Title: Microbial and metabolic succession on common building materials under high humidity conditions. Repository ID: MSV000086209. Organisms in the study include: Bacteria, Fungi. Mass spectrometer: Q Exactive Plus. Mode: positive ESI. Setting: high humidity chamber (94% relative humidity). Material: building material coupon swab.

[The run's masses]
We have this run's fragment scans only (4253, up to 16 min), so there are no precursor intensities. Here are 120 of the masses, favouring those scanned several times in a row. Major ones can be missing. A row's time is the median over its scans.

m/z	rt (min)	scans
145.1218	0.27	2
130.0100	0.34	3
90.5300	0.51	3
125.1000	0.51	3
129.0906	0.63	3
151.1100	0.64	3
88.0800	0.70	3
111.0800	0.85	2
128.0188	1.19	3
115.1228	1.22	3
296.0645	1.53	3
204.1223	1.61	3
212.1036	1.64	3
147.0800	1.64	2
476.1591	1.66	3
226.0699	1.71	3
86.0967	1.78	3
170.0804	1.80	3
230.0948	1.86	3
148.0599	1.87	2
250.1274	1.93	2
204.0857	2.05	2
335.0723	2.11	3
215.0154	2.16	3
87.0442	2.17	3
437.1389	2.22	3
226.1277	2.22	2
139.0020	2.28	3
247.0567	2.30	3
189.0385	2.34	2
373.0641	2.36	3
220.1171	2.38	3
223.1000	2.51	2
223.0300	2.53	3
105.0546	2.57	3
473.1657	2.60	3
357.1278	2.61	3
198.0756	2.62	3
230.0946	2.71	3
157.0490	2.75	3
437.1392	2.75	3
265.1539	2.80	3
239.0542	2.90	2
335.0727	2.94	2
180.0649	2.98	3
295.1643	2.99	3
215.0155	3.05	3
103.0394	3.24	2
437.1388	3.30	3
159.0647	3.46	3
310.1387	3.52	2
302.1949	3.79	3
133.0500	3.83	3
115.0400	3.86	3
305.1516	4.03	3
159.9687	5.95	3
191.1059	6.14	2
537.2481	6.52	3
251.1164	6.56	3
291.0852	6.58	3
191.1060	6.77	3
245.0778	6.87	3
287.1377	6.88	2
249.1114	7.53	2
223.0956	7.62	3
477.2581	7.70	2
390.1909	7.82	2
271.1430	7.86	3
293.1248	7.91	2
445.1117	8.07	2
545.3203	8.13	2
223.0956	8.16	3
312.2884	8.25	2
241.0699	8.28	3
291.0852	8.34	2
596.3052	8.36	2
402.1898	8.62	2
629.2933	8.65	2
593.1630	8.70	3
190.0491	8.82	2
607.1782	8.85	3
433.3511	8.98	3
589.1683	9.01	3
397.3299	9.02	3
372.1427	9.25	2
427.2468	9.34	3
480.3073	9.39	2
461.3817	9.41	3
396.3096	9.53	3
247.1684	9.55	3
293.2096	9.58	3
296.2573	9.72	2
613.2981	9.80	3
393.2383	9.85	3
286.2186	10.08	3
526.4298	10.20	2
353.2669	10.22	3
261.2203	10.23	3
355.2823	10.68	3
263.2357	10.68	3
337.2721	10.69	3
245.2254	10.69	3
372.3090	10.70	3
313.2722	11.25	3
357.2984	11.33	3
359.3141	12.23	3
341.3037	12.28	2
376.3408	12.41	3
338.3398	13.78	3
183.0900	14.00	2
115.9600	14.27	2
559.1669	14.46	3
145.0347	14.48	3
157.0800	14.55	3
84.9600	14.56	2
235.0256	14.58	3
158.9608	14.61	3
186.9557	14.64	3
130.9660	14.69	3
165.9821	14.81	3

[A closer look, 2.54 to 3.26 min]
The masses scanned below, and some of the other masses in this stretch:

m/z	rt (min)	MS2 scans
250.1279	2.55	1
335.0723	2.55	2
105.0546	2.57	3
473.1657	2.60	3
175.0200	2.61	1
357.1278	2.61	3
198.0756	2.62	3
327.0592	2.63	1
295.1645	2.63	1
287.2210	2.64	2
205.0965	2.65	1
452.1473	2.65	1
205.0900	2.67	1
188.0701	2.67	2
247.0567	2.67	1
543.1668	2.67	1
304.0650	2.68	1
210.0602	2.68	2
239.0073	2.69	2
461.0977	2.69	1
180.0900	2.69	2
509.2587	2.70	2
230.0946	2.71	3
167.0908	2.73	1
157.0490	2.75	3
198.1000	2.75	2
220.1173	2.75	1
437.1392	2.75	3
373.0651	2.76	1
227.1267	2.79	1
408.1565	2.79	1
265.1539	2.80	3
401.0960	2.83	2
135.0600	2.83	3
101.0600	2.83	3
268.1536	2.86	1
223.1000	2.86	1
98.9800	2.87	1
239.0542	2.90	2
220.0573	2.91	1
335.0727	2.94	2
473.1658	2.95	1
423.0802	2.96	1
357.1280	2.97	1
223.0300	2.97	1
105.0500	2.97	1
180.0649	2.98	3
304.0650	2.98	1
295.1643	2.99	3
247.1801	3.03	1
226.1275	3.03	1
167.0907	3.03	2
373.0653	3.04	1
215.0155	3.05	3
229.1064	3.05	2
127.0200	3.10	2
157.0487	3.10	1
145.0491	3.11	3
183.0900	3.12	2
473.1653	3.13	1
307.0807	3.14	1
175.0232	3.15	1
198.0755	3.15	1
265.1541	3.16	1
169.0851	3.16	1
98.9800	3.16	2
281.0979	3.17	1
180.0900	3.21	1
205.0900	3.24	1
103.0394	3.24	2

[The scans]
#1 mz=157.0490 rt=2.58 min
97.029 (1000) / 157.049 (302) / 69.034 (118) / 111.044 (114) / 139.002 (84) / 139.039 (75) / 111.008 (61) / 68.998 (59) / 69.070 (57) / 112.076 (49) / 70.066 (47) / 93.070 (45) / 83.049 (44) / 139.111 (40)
Composition C7H9O4+; not identified further. (p = 1.00).
Peak assignments:
- 157.049 = C7H9O4+ (precursor)
- 139.039 = C7H7O3+ (loss of H2O)
- 111.044 = C6H7O2+ (loss of CH2O2)
- 111.008 = C5H3O3+ (loss of C2H6O)
- 97.029 = C5H5O2+ (loss of C2H4O2)
- 83.049 = C5H7O+ (loss of C2H2O3)
- 69.070 = C5H9+ (loss of C2O4)
- 69.034 = C4H5O+ (loss of C3H4O3)
- 68.998 = C3HO2+ (loss of C4H8O2)

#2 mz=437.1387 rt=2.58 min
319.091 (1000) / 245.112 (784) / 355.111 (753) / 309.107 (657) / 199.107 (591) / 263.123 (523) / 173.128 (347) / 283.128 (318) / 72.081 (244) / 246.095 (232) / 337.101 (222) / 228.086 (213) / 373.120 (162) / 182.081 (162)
[M+H]+ of C16H24N2O12; best candidate, uncertain: Rhizoferrin, O=C(O)CC(O)(CC(=O)NCCCCNC(=O)CC(O)(CC(=O)O)C(=O)O)C(=O)O. (p = 0.53). Class: Carboxylic acids and derivatives.
Possible structures for C16H24N2O12 [M+H]+ (probability):
- 0.53 Rhizoferrin, O=C(O)CC(O)(CC(=O)NCCCCNC(=O)CC(O)(CC(=O)O)C(=O)O)C(=O)O
- 0.10 O=C(CC(O)C(C(=O)O)C(=O)O)NCCCCNC(=O)CC(O)C(C(=O)O)C(=O)O
- 0.37 something else
Peak assignments:
- 337.101 = C12H19NO10+•
- 319.091 = C15H15N2O6+
- 309.107 = C14H17N2O6+
- 283.128 = C13H19N2O5+ (loss of C3H6O7)
- 263.123 = C10H19N2O6+ (loss of C6H6O6)
- 245.112 = C10H17N2O5+ (loss of C6H8O7)
- 228.086 = C10H14NO5+
- 199.107 = C9H15N2O3+
- 182.081 = C9H12NO3+
- 173.128 = C8H17N2O2+
- 72.081 = C4H10N+

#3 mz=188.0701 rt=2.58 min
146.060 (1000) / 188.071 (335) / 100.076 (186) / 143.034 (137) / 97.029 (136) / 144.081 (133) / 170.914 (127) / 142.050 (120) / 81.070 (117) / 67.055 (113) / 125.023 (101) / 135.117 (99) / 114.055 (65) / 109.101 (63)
Composition C11H10NO2+; not identified further. (p = 0.99).
Peak assignments:
- 188.071 = C11H10NO2+ (precursor)
- 146.060 = C9H8NO+ (loss of C2H2O)
- 144.081 = C10H10N+ (loss of CO2)
- 97.029 = C5H5O2+ (loss of C6H5N)
- 67.055 = C5H7+ (loss of C6H3NO2)

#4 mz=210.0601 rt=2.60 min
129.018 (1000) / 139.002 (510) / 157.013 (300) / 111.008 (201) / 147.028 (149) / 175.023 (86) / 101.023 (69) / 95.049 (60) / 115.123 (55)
Likely Citric acid, O=C(O)CC(O)(CC(=O)O)C(=O)O (C6H8O7, [M+NH4]+). (p = 0.82).
Possible structures for C6H8O7 [M+NH4]+ (probability):
- 0.82 Citric acid, O=C(O)CC(O)(CC(=O)O)C(=O)O
- 0.18 something else
Peak assignments:
- 175.023 = C6H7O6+ (loss of H2O + NH3)
- 157.013 = C6H5O5+ (loss of 2 H2O + NH3)
- 147.028 = C5H7O5+ (loss of CH5NO2)
- 129.018 = C5H5O4+
- 111.008 = C5H3O3+
- 101.023 = C4H5O3+ (loss of C2H7NO4)

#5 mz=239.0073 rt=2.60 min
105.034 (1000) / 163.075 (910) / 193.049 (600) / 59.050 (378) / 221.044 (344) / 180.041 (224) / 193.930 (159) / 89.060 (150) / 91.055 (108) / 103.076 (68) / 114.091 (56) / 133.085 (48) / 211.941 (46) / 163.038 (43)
No formula scored well. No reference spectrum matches.

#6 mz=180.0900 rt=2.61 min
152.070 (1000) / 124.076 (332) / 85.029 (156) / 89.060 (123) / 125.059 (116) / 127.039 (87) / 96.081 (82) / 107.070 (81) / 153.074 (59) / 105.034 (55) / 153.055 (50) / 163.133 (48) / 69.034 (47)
Low-mass fragments fit 125.059 C7H9O2+, 124.076 C7H10NO+. No formula scored well. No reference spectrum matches.

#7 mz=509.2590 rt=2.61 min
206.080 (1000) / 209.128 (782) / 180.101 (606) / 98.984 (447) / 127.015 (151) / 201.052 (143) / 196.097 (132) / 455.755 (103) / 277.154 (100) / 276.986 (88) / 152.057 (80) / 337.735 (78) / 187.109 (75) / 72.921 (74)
[M+H]+ of C24H36N4O8; a weak lead is CCC1(C)Oc2cc(ccc2OC)C(O)C(NC)C(=O)NC(C(C)C)C(=O)NC1C(=O)NCC(=O)O or something close to it. (p = 0.50).
Possible structures for C24H36N4O8 [M+H]+ (probability):
- 0.25 CCC1(C)Oc2cc(ccc2OC)C(O)C(NC)C(=O)NC(C(C)C)C(=O)NC1C(=O)NCC(=O)O
- 0.08 CCC1(C)Oc2cc(ccc2O)C(O)C(N(C)C)C(=O)NC(C(C)C)C(=O)NC1C(=O)NCC(=O)O (in silico)
- 0.67 something else
Peak assignments:
- 277.154 = C15H21N2O3+
- 209.128 = C11H17N2O2+
- 206.080 = C11H12NO3+
- 196.097 = C10H14NO3+
- 187.109 = C8H15N2O3+
- 180.101 = C10H14NO2+

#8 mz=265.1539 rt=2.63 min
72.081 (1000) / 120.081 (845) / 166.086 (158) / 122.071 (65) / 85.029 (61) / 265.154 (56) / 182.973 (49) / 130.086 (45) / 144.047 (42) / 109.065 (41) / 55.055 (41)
[M+H]+ of C14H20N2O3; probably Valylphenylalanine, CC(C)C(N)C(=O)NC(Cc1ccccc1)C(=O)O or a near isomer. (p = 0.75). Class: Carboxylic acids and derivatives.
Peak assignments:
- 265.154 = C14H21N2O3+ (precursor)
- 166.086 = C9H12NO2+ (loss of C5H9NO)
- 130.086 = C6H12NO2+ (loss of C8H9NO)
- 120.081 = C8H10N+ (loss of C6H11NO3)
- 109.065 = C7H9O+ (loss of C7H12N2O2)
- 85.029 = C4H5O2+ (loss of C10H16N2O)
- 72.081 = C4H10N+ (loss of C10H11NO3)
- 55.055 = C4H7+

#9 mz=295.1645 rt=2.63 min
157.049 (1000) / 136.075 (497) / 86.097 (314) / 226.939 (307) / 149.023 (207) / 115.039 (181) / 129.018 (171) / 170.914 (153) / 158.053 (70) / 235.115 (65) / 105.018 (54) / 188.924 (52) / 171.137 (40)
Tentative composition C15H23N2O4+. (p = 0.57).
Possible structures for C15H22N2O4 [M+H]+ (probability):
- 0.10 H-Tyr-Ile-OH, CCC(C)C(NC(=O)C(N)Cc1ccc(O)cc1)C(=O)O
- 0.09 H-Tyr-Leu-OH, CC(C)CC(NC(=O)C(N)Cc1ccc(O)cc1)C(=O)O
- 0.81 something else
Peak assignments:
- 171.137 = C10H19O2+ (loss of C5H4N2O2)
- 157.049 = C7H9O4+ (loss of C8H14N2)
- 149.023 = C8H5O3+ (loss of C7H18N2O)
- 136.075 = C8H10NO+ (loss of C7H13NO3)
- 129.018 = C5H5O4+ (loss of C10H18N2)
- 115.039 = C5H7O3+ (loss of C10H16N2O)
- 105.018 = C3H5O4+ (loss of C12H18N2)
- 86.097 = C5H12N+

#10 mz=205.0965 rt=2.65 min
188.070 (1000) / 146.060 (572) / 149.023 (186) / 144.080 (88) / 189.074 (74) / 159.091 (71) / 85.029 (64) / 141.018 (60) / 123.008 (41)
C11H12N2O2, seen as [M+H]+. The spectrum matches Tryptophan, NC(Cc1c[nH]c2ccccc12)C(=O)O (MSI level 2). Could also be O=C(O)CNCc1c[nH]c2ccccc12. Belongs to Indoles and derivatives.
Peak assignments:
- 188.070 = C11H10NO2+ (loss of NH3)
- 159.091 = C10H11N2+ (loss of CH2O2)
- 146.060 = C9H8NO+ (loss of C2H5NO)
- 144.080 = C10H10N+ (loss of CH3NO2)

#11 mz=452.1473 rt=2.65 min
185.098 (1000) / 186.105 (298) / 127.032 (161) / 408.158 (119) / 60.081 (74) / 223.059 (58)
Neutral losses: CO2 to 408.158. Ranked ion formulas (unconfirmed): C20H26N3O7S+, score 0.66. If right, neutral C20H25N3O7S, [M+H]+. Under C20H26N3O7S+: fragment formulas: 408.158 C19H26N3O5S+, 223.059 C11H11O5+, 186.105 C8H16N3S+, 127.032 C5H7N2S+, 60.081 C3H10N+. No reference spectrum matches.

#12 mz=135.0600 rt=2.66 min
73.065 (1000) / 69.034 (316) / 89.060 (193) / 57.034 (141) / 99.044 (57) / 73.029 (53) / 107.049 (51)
Low-mass fragments fit 73.065 C4H9O+. No formula scored well. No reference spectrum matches.

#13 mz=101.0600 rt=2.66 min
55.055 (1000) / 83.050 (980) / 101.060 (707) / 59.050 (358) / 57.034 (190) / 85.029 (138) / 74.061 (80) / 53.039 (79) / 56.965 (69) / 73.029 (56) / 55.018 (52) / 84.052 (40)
Neutral losses: H2O to 83.050, C2H2O to 59.050, CH2O2 to 55.055. Low-mass fragments fit 85.029 C4H5O2+, 83.050 C5H7O+, 73.029 C3H5O2+, 59.050 C3H7O+, 57.034 C3H5O+, 55.018 C3H3O+. No formula scored well. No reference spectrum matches.

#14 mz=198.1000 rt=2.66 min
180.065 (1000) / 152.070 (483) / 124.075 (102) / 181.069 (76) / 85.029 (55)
Low-mass fragments fit 124.075 C7H10NO+. No formula scored well. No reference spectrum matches.

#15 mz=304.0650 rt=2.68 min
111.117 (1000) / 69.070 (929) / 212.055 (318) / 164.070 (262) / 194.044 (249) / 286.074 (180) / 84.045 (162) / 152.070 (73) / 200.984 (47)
Tentative composition C11H14NO9+. (p = 0.68).
Peak assignments:
- 212.055 = C9H10NO5+ (loss of C2H4O4)
- 194.044 = C9H8NO4+ (loss of C2H6O5)
- 164.070 = C9H10NO2+ (loss of C2H4O7)
- 152.070 = C8H10NO2+ (loss of C3H4O7)
- 84.045 = C4H6NO+
- 69.070 = C5H9+

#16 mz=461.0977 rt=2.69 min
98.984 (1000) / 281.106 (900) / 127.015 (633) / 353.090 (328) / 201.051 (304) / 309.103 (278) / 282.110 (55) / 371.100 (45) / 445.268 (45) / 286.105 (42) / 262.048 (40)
Ranked ion formulas (unconfirmed): C14H26N2O11PS+, score 0.59. Under C14H26N2O11PS+: fragment formulas: 309.103 C11H22N2O4PS+, 286.105 C9H21NO7P+, 281.106 C11H21O6S+, 262.048 C9H13NO6P+, 201.051 C7H9N2O5+, 127.015 C2H8O4P+, 98.984 H4O4P+. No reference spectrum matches.

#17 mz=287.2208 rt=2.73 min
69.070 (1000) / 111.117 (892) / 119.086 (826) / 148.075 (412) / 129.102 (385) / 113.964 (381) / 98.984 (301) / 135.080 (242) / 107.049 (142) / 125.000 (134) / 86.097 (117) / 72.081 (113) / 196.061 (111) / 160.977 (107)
Low-mass fragments fit 111.117 C8H15+, 86.097 C5H12N+, 69.070 C5H9+. No formula scored well. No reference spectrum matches.

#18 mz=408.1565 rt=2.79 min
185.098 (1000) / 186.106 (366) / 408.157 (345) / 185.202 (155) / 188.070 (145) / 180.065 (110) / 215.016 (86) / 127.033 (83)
Ranked ion formulas (unconfirmed): C19H26N3O5S+, score 0.18. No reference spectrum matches.

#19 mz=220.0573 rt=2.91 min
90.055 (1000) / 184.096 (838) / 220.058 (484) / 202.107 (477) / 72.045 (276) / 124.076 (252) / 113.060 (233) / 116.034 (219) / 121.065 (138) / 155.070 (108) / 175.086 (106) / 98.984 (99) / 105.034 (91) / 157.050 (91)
Likely formula C9H11NO4 ([M+Na]+, ion C9H11NNaO4+). This ion alone may not settle the call. (p = 0.80).
Peak assignments:
- 220.058 = C9H11NNaO4+ (precursor)
- 157.050 = C7H9O4+ (loss of C2H2NNa)
- 155.070 = C8H11O3+ (loss of CNNaO)
- 124.076 = C7H10NO+ (loss of C2HNaO3)
- 121.065 = C8H9O+ (loss of CH2NNaO3)
- 116.034 = C4H6NO3+ (loss of C5H5NaO)
- 113.060 = C6H9O2+ (loss of C3H2NNaO2)
- 105.034 = C7H5O+ (loss of C2H6NNaO3)
- 90.055 = C3H8NO2+ (loss of C6H3NaO2)
- 72.045 = C3H6NO+ (loss of C6H5NaO3)

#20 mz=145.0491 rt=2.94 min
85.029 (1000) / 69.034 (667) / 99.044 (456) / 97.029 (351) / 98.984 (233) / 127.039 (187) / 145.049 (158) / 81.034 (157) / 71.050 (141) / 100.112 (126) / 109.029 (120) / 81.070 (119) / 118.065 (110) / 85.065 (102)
Composition C6H9O4+; not identified further. (p = 1.00).
Peak assignments:
- 145.049 = C6H9O4+ (precursor)
- 127.039 = C6H7O3+ (loss of H2O)
- 109.029 = C6H5O2+ (loss of 2 H2O)
- 99.044 = C5H7O2+ (loss of CH2O2)
- 97.029 = C5H5O2+ (loss of CH4O2)
- 85.029 = C4H5O2+ (loss of C2H4O2)
- 81.034 = C5H5O+ (loss of CH2O2 + H2O)
- 71.050 = C4H7O+ (loss of C2H2O3)
- 69.034 = C4H5O+ (loss of C2H4O3)

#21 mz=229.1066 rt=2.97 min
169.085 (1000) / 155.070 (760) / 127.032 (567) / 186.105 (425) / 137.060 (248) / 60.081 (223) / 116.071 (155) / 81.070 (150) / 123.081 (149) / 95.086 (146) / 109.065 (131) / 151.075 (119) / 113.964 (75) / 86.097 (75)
Likely formula C11H16O5 ([M+H]+, ion C11H17O5+). (p = 0.90).
Peak assignments:
- 169.085 = C9H13O3+ (loss of C2H4O2)
- 155.070 = C8H11O3+ (loss of C3H6O2)
- 151.075 = C9H11O2+ (loss of C2H6O3)
- 137.060 = C8H9O2+ (loss of C3H8O3)
- 123.081 = C8H11O+ (loss of C3H6O4)
- 109.065 = C7H9O+ (loss of C4H8O4)
- 95.086 = C7H11+ (loss of C4H6O5)
- 81.070 = C6H9+ (loss of C5H8O5)

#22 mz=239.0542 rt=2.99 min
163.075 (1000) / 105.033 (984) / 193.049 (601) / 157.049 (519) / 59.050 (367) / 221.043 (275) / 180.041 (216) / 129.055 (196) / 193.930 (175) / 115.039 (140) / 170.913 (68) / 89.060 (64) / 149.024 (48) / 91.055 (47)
Likely formula C11H10O6 ([M+H]+, ion C11H11O6+). (p = 0.96).
Peak assignments:
- 221.043 = C11H9O5+ (loss of H2O)
- 193.049 = C10H9O4+ (loss of CH2O2)
- 157.049 = C7H9O4+ (loss of C4H2O2)
- 149.024 = C8H5O3+ (loss of C3H6O3)
- 115.039 = C5H7O3+ (loss of C6H4O3)
- 105.033 = C7H5O+ (loss of C4H6O5)
- 91.055 = C7H7+ (loss of C4H4O6)
- 59.050 = C3H7O+ (loss of C8H4O5)

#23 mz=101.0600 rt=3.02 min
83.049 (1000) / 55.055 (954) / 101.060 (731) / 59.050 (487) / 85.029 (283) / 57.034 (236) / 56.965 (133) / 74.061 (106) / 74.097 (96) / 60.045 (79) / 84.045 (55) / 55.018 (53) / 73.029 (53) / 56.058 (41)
Neutral losses: H2O to 83.049, C2H2O to 59.050, CH2O2 to 55.055. Low-mass fragments fit 85.029 C4H5O2+, 83.049 C5H7O+, 73.029 C3H5O2+, 59.050 C3H7O+, 55.018 C3H3O+. No formula scored well. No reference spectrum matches.

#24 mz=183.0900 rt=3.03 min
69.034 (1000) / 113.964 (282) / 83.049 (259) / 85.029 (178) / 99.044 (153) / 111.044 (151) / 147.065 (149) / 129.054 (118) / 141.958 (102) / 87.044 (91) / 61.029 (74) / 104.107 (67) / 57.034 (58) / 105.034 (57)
Low-mass fragments fit 129.054 C6H9O3+, 111.044 C6H7O2+, 104.107 C5H14NO+, 61.029 C2H5O2+. No formula scored well. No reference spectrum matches.

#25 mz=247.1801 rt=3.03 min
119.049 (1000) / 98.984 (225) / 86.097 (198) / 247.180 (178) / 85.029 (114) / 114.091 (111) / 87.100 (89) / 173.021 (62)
Tentative composition C15H23N2O+. (p = 0.78). Class: Benzene and substituted derivatives.
Peak assignments:
- 247.180 = C15H23N2O+ (precursor)
- 119.049 = C8H7O+ (loss of C7H16N2)
- 114.091 = C6H12NO+ (loss of C9H11N)
- 86.097 = C5H12N+ (loss of C10H11NO)

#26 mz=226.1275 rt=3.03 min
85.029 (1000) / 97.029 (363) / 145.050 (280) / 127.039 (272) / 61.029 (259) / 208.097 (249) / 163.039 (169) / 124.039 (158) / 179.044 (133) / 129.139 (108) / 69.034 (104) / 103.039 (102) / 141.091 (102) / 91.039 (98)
[M+NH4]+ of C8H16O6; a weak lead is Eleutheroside C, CCOC1OC(CO)C(O)C(O)C1O or something close to it. (p = 0.51). Class: Organooxygen compounds.
Possible structures for C8H16O6 [M+NH4]+ (probability):
- 0.28 Eleutheroside C, CCOC1OC(CO)C(O)C(O)C1O
- 0.04 5-ethoxy-2-(hydroxymethyl)oxane-3,4,5-triol, CCOC1(O)COC(CO)C(O)C1O
- 0.68 something else
Peak assignments:
- 145.050 = C6H9O4+
- 127.039 = C6H7O3+
- 103.039 = C4H7O3+
- 97.029 = C5H5O2+
- 91.039 = C3H7O3+ (loss of C5H13NO3)
- 85.029 = C4H5O2+
- 69.034 = C4H5O+
- 61.029 = C2H5O2+ (loss of C6H15NO4)

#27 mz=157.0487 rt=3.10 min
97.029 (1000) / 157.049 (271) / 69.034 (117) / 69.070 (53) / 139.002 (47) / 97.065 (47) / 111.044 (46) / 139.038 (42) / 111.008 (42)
Composition C7H9O4+; not identified further. (p = 1.00).
Peak assignments:
- 157.049 = C7H9O4+ (precursor)
- 139.038 = C7H7O3+ (loss of H2O)
- 111.044 = C6H7O2+ (loss of CH2O2)
- 111.008 = C5H3O3+ (loss of C2H6O)
- 97.029 = C5H5O2+ (loss of C2H4O2)
- 69.070 = C5H9+ (loss of C2O4)
- 69.034 = C4H5O+ (loss of C3H4O3)

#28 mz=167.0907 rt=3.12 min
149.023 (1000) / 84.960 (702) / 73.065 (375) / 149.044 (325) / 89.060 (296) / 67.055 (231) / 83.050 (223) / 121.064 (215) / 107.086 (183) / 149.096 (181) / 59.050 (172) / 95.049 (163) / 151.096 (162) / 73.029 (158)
Low-mass fragments fit 107.086 C8H11+, 89.060 C4H9O2+, 73.065 C4H9O+, 67.055 C5H7+, 59.050 C3H7O+. No formula scored well. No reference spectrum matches.

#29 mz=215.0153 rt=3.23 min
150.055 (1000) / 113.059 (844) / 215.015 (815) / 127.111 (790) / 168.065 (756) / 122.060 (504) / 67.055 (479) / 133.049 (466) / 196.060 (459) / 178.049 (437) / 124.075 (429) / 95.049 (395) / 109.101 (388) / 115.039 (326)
Composition C6H8NaO7+; not identified further. This ion alone may not settle the call. Much of the strong signal is not assigned to this ion.

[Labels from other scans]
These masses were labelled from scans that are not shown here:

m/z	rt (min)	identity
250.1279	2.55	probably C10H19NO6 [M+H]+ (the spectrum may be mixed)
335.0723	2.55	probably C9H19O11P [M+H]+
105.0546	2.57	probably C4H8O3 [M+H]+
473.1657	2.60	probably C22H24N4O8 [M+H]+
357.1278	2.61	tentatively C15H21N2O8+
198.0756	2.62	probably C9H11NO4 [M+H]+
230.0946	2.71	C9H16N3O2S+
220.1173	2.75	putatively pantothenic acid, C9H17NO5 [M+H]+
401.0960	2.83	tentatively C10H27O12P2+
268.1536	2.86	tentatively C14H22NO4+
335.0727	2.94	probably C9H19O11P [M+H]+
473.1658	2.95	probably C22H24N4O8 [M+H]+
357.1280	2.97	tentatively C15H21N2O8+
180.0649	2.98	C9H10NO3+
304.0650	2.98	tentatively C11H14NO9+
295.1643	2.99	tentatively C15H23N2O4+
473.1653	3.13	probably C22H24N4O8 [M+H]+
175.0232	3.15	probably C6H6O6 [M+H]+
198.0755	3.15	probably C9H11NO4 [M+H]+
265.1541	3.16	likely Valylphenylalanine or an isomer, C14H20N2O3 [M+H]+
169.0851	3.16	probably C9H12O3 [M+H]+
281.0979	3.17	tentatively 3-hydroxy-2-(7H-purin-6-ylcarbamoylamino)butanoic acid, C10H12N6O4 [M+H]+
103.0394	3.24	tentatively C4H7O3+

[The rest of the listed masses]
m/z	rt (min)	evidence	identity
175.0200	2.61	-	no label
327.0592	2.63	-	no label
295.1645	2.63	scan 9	tentatively C15H23N2O4+
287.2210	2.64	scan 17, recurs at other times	no label (perhaps background, or a peak's tail)
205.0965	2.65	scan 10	putatively Tryptophan or an isomer, C11H12N2O2 [M+H]+
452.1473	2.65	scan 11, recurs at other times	no label (perhaps background, or a peak's tail)
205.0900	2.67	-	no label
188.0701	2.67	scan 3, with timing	probably [M+H-NH3]+ of the molecule that gives 205.0965 (putatively Tryptophan or an isomer)
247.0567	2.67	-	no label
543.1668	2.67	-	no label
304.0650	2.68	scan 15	tentatively C11H14NO9+
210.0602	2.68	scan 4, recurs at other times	likely Citric acid, C6H8O7 [M+NH4]+ (perhaps background, or a peak's tail)
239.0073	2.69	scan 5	no label
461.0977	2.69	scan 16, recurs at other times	no label (perhaps background, or a peak's tail)
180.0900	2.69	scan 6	no label
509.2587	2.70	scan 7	tentatively CCC1(C)Oc2cc(ccc2OC)C(O)C(NC)C(=O)NC(C(C)C)C(=O)NC1C(=O)NCC(=O)O or an isomer, C24H36N4O8 [M+H]+
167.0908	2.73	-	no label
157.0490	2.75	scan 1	C7H9O4+
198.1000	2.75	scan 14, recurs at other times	no label (perhaps background, or a peak's tail)
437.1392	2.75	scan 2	tentatively Rhizoferrin, C16H24N2O12 [M+H]+
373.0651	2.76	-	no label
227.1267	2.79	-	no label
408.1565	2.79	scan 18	no label
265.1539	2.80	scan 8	likely Valylphenylalanine or an isomer, C14H20N2O3 [M+H]+
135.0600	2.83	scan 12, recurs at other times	no label (perhaps background, or a peak's tail)
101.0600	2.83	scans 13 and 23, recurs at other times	no label (perhaps background, or a peak's tail)
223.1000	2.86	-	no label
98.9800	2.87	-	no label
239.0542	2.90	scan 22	probably C11H10O6 [M+H]+
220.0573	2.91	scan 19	probably C9H11NO4 [M+Na]+
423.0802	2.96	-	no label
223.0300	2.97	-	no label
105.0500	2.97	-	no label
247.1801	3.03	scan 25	tentatively C15H23N2O+
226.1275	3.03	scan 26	tentatively Eleutheroside C or an isomer, C8H16O6 [M+NH4]+
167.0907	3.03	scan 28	no label
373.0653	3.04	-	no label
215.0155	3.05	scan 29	probably C6H8NaO7+ (the spectrum may be mixed)
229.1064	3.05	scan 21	probably C11H16O5 [M+H]+
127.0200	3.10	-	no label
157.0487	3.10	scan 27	C7H9O4+
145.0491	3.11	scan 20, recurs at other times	C6H9O4+ (perhaps background, or a peak's tail)
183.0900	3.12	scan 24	no label
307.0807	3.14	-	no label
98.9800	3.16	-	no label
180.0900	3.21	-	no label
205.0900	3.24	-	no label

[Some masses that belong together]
- At 2.65 min, 2 masses probably come from one molecule, putatively Tryptophan or an isomer (C11H12N2O2): 205.0965 [M+H]+ and 188.0701 [M+H-NH3]+.